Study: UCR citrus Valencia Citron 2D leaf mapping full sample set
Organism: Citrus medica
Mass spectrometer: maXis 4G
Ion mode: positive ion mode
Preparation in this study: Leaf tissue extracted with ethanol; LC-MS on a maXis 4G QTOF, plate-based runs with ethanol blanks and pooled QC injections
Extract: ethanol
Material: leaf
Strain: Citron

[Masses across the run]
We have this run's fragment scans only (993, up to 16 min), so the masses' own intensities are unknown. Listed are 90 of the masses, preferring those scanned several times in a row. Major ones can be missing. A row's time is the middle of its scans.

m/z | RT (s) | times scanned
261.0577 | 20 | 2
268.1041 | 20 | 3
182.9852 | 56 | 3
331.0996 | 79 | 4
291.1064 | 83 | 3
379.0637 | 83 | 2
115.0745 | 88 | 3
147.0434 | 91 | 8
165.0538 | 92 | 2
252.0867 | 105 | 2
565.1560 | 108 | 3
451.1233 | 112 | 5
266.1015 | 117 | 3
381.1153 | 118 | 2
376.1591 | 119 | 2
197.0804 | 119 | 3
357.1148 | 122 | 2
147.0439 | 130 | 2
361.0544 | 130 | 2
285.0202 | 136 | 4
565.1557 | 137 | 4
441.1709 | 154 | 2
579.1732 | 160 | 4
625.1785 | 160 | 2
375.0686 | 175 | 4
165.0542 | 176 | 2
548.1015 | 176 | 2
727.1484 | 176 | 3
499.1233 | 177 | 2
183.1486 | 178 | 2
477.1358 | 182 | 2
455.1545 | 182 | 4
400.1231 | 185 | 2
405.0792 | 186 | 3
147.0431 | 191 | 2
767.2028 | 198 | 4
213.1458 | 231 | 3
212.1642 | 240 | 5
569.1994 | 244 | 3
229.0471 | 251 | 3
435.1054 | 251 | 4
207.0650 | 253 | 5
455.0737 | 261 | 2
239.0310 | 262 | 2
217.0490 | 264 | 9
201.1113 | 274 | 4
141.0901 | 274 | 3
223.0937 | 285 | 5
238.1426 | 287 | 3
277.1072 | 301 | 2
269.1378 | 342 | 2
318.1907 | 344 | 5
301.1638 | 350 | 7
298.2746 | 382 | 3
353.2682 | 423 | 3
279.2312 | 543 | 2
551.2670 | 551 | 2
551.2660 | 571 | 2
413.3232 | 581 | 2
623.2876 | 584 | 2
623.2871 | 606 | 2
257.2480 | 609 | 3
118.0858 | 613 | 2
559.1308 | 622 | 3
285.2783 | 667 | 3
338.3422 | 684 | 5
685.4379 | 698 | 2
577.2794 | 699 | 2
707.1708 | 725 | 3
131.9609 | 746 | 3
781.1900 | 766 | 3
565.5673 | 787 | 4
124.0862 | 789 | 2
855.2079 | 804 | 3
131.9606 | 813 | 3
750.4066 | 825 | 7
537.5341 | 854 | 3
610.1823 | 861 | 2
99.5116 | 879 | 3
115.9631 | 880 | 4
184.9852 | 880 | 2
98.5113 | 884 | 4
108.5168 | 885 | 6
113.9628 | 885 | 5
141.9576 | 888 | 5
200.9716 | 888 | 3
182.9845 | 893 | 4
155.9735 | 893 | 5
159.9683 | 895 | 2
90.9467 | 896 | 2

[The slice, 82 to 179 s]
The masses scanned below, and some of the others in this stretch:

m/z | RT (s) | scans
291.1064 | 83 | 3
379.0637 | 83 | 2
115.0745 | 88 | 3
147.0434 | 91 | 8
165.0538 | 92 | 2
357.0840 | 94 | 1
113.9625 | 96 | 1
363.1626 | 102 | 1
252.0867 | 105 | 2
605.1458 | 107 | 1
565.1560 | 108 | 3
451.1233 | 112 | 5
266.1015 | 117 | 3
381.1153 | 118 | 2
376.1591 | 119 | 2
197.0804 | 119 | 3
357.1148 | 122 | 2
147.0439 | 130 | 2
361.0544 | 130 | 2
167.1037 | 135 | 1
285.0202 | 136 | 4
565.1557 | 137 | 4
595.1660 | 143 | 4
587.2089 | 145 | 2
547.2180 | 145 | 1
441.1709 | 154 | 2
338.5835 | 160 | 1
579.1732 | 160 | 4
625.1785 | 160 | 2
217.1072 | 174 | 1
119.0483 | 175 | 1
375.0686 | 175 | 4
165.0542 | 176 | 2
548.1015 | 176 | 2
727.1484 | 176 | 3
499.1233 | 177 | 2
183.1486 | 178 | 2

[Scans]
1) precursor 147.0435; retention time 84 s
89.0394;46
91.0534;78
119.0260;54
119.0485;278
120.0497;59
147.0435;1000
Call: The ion is C9H7O2+.
Peak assignments:
m/z 89.0394 C7H5+ (C2H2O2 lost)
m/z 91.0534 C7H7+ (C2O2 lost)
m/z 119.0485 C8H7O+ (CO lost)
m/z 147.0435 precursor

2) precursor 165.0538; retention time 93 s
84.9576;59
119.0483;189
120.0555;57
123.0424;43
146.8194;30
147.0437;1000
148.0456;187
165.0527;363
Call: The ion is C9H9O3+. Likely class: Cinnamic acids and derivatives.
Peak assignments:
m/z 119.0483 C8H7O+ (CH2O2 lost)
m/z 123.0424 C7H7O2+ (C2H2O lost)
m/z 147.0437 C9H7O2+ (H2O lost)
m/z 165.0527 precursor

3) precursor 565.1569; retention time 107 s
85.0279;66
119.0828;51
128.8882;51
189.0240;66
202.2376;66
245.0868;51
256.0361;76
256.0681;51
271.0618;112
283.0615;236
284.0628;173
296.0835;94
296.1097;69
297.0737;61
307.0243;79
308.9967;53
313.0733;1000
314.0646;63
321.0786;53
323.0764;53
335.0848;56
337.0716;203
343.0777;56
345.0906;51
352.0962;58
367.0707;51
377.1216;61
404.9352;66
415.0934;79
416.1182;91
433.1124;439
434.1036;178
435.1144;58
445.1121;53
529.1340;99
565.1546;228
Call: Ion C26H29O14+, likely [M+H]+ of C26H28O14; structure open.
Peak assignments:
m/z 85.0279 C4H5O2+
m/z 245.0868 C7H17O9+
m/z 283.0615 C16H11O5+
m/z 297.0737 C17H13O5+
m/z 313.0733 C10H17O11+
m/z 321.0786 C12H17O10+
m/z 323.0764 C15H15O8+
m/z 337.0716 C19H13O6+
m/z 343.0777 C18H15O7+
m/z 377.1216 C19H21O8+
m/z 433.1124 C21H21O10+
m/z 445.1121 C22H21O10+
m/z 529.1340 C26H25O12+ (2 H2O lost)
m/z 565.1546 precursor
Structure candidates for C26H28O14 [M+H]+, most likely first:
9% O=c1cc(-c2ccc(O)cc2)oc2c(C3OC(CO)C(O)C(O)C3OC3OC(CO)C(O)C3O)c(O)cc(O)c12
3% O=c1cc(-c2ccc(O)cc2)oc2c(C3OC(CO)C(O)C(O)C3OC3OCC(O)C(O)C3O)c(O)cc(O)c12
88% none of these

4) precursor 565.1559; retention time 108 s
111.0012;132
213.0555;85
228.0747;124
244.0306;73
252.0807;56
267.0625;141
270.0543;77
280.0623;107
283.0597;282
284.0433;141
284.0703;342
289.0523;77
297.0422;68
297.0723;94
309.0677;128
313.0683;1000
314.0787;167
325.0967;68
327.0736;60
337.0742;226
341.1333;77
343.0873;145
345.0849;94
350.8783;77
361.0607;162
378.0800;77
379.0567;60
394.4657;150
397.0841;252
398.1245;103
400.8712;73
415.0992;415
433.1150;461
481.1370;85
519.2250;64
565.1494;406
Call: Ion C26H29O14+, likely [M+H]+ of C26H28O14; structure open.
Peak assignments:
m/z 213.0555 C13H9O3+
m/z 267.0625 C16H11O4+
m/z 283.0597 C16H11O5+
m/z 289.0523 C11H13O9+
m/z 297.0422 C9H13O11+
m/z 297.0723 C17H13O5+
m/z 313.0683 C17H13O6+
m/z 337.0742 C12H17O11+
m/z 343.0873 C11H19O12+
m/z 361.0607 C10H17O14+
m/z 415.0992 C21H19O9+
m/z 433.1150 C21H21O10+
m/z 565.1494 precursor

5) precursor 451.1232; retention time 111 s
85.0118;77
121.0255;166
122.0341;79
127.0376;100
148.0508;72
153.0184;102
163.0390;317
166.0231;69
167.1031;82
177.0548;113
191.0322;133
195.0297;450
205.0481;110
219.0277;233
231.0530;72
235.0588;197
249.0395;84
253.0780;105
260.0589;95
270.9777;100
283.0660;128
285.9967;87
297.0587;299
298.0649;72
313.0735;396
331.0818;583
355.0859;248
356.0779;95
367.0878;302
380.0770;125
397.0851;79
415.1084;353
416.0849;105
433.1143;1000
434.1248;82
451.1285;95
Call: Ion C21H23O11+, likely [M+H]+ of C21H22O11; structure open.
Peak assignments:
m/z 127.0376 C6H7O3+
m/z 153.0184 C7H5O4+
m/z 163.0390 C9H7O3+
m/z 177.0548 C10H9O3+
m/z 191.0322 C10H7O4+
m/z 195.0297 C9H7O5+
m/z 205.0481 C11H9O4+
m/z 219.0277 C11H7O5+
m/z 235.0588 C12H11O5+
m/z 249.0395 C12H9O6+
m/z 283.0660 C9H15O10+
m/z 297.0587 C13H13O8+
m/z 313.0735 C10H17O11+
m/z 331.0818 C17H15O7+
m/z 433.1143 C21H21O10+ (H2O lost)
Structure candidates for C21H22O11 [M+H]+, most likely first:
41% 6C-glucosyl-2-hydroxynaringenin, O=C(CC(=O)c1c(O)cc(O)c(C2OC(CO)C(O)C(O)C2O)c1O)c1ccc(O)cc1
8% O=C1CC(O)(c2ccc(O)cc2)Oc2c1c(O)cc(O)c2C1OC(CO)C(O)C(O)C1O
51% none of these

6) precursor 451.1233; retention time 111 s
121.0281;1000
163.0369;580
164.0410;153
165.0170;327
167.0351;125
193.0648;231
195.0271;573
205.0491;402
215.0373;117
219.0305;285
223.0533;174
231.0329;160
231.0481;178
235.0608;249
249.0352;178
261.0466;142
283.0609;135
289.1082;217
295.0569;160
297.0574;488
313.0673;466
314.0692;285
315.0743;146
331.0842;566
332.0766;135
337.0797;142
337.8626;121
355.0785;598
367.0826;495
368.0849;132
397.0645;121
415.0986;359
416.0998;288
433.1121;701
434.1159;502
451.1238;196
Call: Ion C21H23O11+, likely [M+H]+ of C21H22O11; structure open.
Peak assignments:
m/z 121.0281 C7H5O2+
m/z 165.0170 C8H5O4+
m/z 193.0648 C14H9O+
m/z 195.0271 C9H7O5+
m/z 205.0491 C11H9O4+
m/z 231.0481 C9H11O7+
m/z 235.0608 C12H11O5+
m/z 261.0466 C6H13O11+
m/z 283.0609 C16H11O5+
m/z 289.1082 C16H17O5+
m/z 297.0574 C13H13O8+
m/z 313.0673 C17H13O6+
m/z 355.0785 C19H15O7+
m/z 367.0826 C20H15O7+
m/z 415.0986 C21H19O9+ (2 H2O lost)
m/z 433.1121 C21H21O10+ (H2O lost)
m/z 451.1238 precursor
Structure candidates for C21H22O11 [M+H]+, most likely first:
45% 6C-glucosyl-2-hydroxynaringenin, O=C(CC(=O)c1c(O)cc(O)c(C2OC(CO)C(O)C(O)C2O)c1O)c1ccc(O)cc1
13% O=C1CC(O)(c2ccc(O)cc2)Oc2c1c(O)cc(O)c2C1OC(CO)C(O)C(O)C1O
42% none of these

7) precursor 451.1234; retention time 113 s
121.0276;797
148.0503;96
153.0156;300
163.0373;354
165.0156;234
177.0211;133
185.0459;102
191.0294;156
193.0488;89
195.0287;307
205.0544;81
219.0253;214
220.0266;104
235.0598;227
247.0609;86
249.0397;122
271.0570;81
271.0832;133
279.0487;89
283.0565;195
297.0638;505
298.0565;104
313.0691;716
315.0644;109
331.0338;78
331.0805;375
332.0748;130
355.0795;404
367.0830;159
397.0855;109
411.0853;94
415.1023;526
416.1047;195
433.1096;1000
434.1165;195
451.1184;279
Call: Ion C21H23O11+, likely [M+H]+ of C21H22O11; structure open.
Peak assignments:
m/z 121.0276 C7H5O2+
m/z 163.0373 C9H7O3+
m/z 193.0488 C10H9O4+
m/z 195.0287 C9H7O5+
m/z 235.0598 C12H11O5+
m/z 247.0609 C13H11O5+
m/z 249.0397 C12H9O6+
m/z 271.0570 C15H11O5+
m/z 279.0487 C13H11O7+
m/z 313.0691 C17H13O6+
m/z 315.0644 C20H11O4+
m/z 331.0805 C17H15O7+
m/z 355.0795 C19H15O7+
m/z 367.0830 C20H15O7+
m/z 415.1023 C21H19O9+ (2 H2O lost)
m/z 433.1096 C21H21O10+ (H2O lost)
m/z 451.1184 precursor
Structure candidates for C21H22O11 [M+H]+, most likely first:
41% 6C-glucosyl-2-hydroxynaringenin, O=C(CC(=O)c1c(O)cc(O)c(C2OC(CO)C(O)C(O)C2O)c1O)c1ccc(O)cc1
8% O=C1CC(O)(c2ccc(O)cc2)Oc2c1c(O)cc(O)c2C1OC(CO)C(O)C(O)C1O
51% none of these

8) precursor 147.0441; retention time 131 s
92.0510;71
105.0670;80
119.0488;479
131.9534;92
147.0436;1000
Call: The ion is C9H7O2+.
Peak assignments:
m/z 119.0488 C8H7O+ (CO lost)
m/z 147.0436 precursor

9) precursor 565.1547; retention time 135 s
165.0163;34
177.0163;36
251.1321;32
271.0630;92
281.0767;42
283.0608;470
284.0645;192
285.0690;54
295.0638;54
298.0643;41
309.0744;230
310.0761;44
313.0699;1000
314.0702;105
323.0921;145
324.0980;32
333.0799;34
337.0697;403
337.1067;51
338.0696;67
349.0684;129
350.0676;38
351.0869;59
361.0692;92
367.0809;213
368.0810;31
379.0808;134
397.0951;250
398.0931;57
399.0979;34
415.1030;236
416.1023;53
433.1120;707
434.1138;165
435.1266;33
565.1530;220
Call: Ion C26H29O14+, likely [M+H]+ of C26H28O14; structure open.
Peak assignments:
m/z 271.0630 C8H15O10+
m/z 283.0608 C16H11O5+
m/z 295.0638 C10H15O10+
m/z 309.0744 C18H13O5+
m/z 313.0699 C17H13O6+
m/z 323.0921 C19H15O5+
m/z 337.0697 C19H13O6+
m/z 337.1067 C20H17O5+
m/z 351.0869 C20H15O6+
m/z 367.0809 C20H15O7+
m/z 397.0951 C14H21O13+
m/z 415.1030 C21H19O9+
m/z 433.1120 C21H21O10+
m/z 565.1530 precursor
Structure candidates for C26H28O14 [M+H]+, most likely first:
33% O=c1cc(-c2ccc(O)cc2)oc2c(C3OC(CO)C(O)C(O)C3OC3OCC(O)C(O)C3O)c(O)cc(O)c12
13% Isovitexin 2''-O-arabinoside, O=c1cc(-c2ccc(O)cc2)oc2cc(O)c(C3OC(CO)C(O)C(O)C3OC3OCC(O)C(O)C3O)c(O)c12
54% none of these

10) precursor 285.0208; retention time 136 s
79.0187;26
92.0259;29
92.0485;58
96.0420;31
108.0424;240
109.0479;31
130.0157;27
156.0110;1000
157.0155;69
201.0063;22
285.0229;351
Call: Sulfachloropyridazine, C10H9ClN4O2S, [M+H]+, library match (level 2). SMILES Nc1ccc(S(=O)(=O)Nc2ccc(Cl)nn2)cc1 The spectrum does not separate it from Sulfaclozine (Nc1ccc(S(=O)(=O)Nc2cncc(Cl)n2)cc1). Class: Benzenoids > Benzene and substituted derivatives.
Peak assignments:
m/z 92.0485 C6H6N+
m/z 130.0157 C4H5ClN3+
m/z 156.0110 C6H6NO2S+
m/z 285.0229 precursor

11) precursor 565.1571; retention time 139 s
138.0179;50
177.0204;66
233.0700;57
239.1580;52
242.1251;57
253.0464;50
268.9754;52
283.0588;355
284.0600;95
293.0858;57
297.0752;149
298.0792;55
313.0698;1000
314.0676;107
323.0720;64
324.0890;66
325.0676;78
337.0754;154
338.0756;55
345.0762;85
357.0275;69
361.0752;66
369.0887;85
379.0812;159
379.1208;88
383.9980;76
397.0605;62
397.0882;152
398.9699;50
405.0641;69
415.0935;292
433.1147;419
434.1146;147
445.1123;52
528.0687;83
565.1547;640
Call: The ion is C26H29O14+. Likely class: Flavonoids.
Peak assignments:
m/z 283.0588 C16H11O5+
m/z 293.0858 C11H17O9+
m/z 297.0752 C17H13O5+
m/z 313.0698 C17H13O6+
m/z 325.0676 C18H13O6+
m/z 337.0754 C12H17O11+
m/z 357.0275 C10H13O14+
m/z 361.0752 C14H17O11+
m/z 379.1208 C15H23O11+
m/z 397.0605 C13H17O14+
m/z 397.0882 C21H17O8+
m/z 405.0641 C15H17O13+
m/z 433.1147 C21H21O10+
m/z 445.1123 C22H21O10+
m/z 565.1547 precursor
Structure candidates for C26H28O14 [M+H]+, most likely first:
14% O=c1cc(-c2ccc(O)cc2)oc2c(C3OC(CO)C(O)C(O)C3OC3OC(CO)C(O)C3O)c(O)cc(O)c12
3% 8-C-Glucopyranosylgenistein 6''-O-apioside, O=c1c(-c2ccc(O)cc2)coc2c(C3OC(COC4OCC(O)(CO)C4O)C(O)C(O)C3O)c(O)cc(O)c12
83% none of these

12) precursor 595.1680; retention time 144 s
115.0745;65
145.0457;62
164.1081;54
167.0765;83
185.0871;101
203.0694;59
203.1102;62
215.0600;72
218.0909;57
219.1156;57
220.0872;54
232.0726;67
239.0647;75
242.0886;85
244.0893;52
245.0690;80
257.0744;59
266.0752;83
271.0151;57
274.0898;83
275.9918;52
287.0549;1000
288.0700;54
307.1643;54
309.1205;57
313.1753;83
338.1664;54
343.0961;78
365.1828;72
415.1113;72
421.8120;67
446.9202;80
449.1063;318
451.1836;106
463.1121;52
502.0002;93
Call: The ion is C27H31O15+. Likely class: Flavonoids.
Peak assignments:
m/z 115.0745 C6H11O2+
m/z 203.0694 C12H11O3+
m/z 219.1156 C17H15+
m/z 287.0549 C15H11O6+
m/z 449.1063 C21H21O11+

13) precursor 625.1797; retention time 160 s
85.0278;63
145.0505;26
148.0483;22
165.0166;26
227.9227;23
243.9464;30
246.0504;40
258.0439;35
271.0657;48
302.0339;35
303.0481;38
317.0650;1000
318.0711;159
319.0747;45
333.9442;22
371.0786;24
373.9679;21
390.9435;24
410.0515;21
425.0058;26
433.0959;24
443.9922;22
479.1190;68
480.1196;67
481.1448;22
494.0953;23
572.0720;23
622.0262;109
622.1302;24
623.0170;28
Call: [M+H]+ of C28H32O16. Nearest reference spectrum isorhamnetin-3-O-rutinoside, COc1cc(-c2oc3cc(O)cc(O)c3c(=O)c2OC2OC(COC3OC(C)C(O)C(O)C3O)C(O)C(O)C2O)ccc1O; the fit is partial, so an isomer is as likely. The spectrum does not separate it from Isorhamnetin 3-O-neohesperidoside (COc1cc(-c2oc3cc(O)cc(O)c3c(=O)c2OC2OC(CO)C(O)C(O)C2OC2OC(C)C(O)C(O)C2O)ccc1O).
Peak assignments:
m/z 85.0278 C4H5O2+
m/z 145.0505 C6H9O4+
m/z 317.0650 C16H13O7+
m/z 479.1190 C22H23O12+

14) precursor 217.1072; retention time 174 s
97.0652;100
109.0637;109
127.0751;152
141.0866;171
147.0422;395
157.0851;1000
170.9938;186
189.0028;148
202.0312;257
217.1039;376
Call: The ion is C10H17O5+. Another ion of the same compound would help confirm this.
Peak assignments:
m/z 97.0652 C6H9O+
m/z 109.0637 C7H9O+
m/z 127.0751 C7H11O2+ (C3H6O3 lost)
m/z 157.0851 C8H13O3+ (C2H4O2 lost)
m/z 217.1039 precursor

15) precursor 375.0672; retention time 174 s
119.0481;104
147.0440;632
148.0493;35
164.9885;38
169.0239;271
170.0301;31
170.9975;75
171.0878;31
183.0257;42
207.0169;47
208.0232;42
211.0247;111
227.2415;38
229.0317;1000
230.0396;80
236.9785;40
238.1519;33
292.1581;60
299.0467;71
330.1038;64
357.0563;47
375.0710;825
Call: Ion C16H16NaO9+, likely [M+Na]+ of C16H16O9; structure open.
Peak assignments:
m/z 119.0481 C8H7O+
m/z 147.0440 C9H7O2+
m/z 183.0257 C6H8NaO5+
m/z 211.0247 C9H7O6+
m/z 357.0563 C16H14NaO8+ (H2O lost)
m/z 375.0710 precursor
Structure candidates for C16H16O9 [M+Na]+, most likely first:
10% COC(=O)C(CC(=O)O)C(OC(=O)C=Cc1ccc(O)cc1)C(=O)O (in silico)
9% COC(=O)CC(C(=O)O)C(OC(=O)C=Cc1ccc(O)cc1)C(=O)O
81% none of these

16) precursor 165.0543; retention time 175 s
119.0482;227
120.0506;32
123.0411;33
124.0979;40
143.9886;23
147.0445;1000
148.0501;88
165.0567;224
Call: p-coumaric acid, C9H8O3, [M+H]+, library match (level 2). SMILES O=C(O)C=Cc1ccc(O)cc1.
Peak assignments:
m/z 119.0482 C8H7O+ (CH2O2 lost)
m/z 147.0445 C9H7O2+ coumaroyl acylium

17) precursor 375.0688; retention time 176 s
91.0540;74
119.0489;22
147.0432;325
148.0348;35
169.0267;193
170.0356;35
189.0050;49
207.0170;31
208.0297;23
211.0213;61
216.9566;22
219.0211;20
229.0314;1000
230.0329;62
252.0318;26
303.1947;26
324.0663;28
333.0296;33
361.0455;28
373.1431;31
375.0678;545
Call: Ion C16H16NaO9+, likely [M+Na]+ of C16H16O9; structure open.
Peak assignments:
m/z 91.0540 C7H7+
m/z 147.0432 C9H7O2+
m/z 211.0213 C7H8NaO6+
m/z 229.0314 C7H10NaO7+
m/z 375.0678 precursor
Structure candidates for C16H16O9 [M+Na]+, most likely first:
10% COC(=O)C(CC(=O)O)C(OC(=O)C=Cc1ccc(O)cc1)C(=O)O (in silico)
9% COC(=O)CC(C(=O)O)C(OC(=O)C=Cc1ccc(O)cc1)C(=O)O
81% none of these

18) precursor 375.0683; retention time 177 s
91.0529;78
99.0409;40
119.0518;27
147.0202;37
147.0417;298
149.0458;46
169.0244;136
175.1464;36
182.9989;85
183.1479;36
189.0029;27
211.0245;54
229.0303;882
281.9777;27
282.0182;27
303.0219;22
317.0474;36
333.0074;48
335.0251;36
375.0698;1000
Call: Ion C16H16NaO9+, likely [M+Na]+ of C16H16O9; structure open.
Peak assignments:
m/z 99.0409 C3H8NaO2+
m/z 147.0417 C7H8NaO2+
m/z 169.0244 C9H6NaO2+
m/z 211.0245 C9H7O6+
m/z 229.0303 C7H10NaO7+
m/z 375.0698 precursor
Structure candidates for C16H16O9 [M+Na]+, most likely first:
10% COC(=O)C(CC(=O)O)C(OC(=O)C=Cc1ccc(O)cc1)C(=O)O (in silico)
9% COC(=O)CC(C(=O)O)C(OC(=O)C=Cc1ccc(O)cc1)C(=O)O
81% none of these

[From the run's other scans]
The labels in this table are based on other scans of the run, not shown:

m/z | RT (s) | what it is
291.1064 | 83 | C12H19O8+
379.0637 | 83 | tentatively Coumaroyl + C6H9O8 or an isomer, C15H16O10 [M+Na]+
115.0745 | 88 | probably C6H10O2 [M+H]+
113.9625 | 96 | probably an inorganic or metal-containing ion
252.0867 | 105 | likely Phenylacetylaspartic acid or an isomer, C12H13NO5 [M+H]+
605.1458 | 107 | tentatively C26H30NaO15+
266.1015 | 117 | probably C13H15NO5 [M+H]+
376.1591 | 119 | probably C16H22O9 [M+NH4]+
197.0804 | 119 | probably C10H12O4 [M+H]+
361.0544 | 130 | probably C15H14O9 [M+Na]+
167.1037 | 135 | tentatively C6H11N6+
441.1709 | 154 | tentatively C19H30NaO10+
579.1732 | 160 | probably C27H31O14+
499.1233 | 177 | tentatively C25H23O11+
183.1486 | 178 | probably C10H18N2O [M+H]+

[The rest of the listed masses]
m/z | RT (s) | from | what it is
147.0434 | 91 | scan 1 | C9H7O2+
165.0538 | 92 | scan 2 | C9H9O3+
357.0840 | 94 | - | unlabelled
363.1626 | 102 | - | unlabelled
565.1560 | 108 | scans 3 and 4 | probably C26H28O14 [M+H]+
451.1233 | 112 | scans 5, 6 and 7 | probably C21H22O11 [M+H]+
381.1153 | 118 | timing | probably [M+Na]+ of the molecule that gives 376.1591 (C16H22O9)
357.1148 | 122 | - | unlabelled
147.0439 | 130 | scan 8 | C9H7O2+
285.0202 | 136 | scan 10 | putatively Sulfachloropyridazine or an isomer, C10H9ClN4O2S [M+H]+, often an added standard
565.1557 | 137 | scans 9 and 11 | probably C26H28O14 [M+H]+
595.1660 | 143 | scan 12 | C27H31O15+
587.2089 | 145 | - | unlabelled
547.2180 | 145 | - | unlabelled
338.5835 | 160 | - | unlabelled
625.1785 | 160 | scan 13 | tentatively isorhamnetin-3-O-rutinoside or an isomer, C28H32O16 [M+H]+
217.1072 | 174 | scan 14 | probably C10H17O5+
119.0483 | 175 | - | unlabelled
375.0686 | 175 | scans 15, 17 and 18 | probably C16H16O9 [M+Na]+
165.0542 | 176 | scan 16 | putatively p-coumaric acid, C9H8O3 [M+H]+
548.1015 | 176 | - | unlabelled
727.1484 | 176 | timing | probably [2M+Na]+ of the molecule that gives 375.0686 (C16H16O9)

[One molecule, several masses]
- At 119 s, 2 masses probably come from one molecule, C16H22O9: 376.1591 [M+NH4]+ and 381.1153 [M+Na]+.
- At 175 s, 2 masses probably come from one molecule, C16H16O9: 375.0686 [M+Na]+ and 727.1484 [2M+Na]+.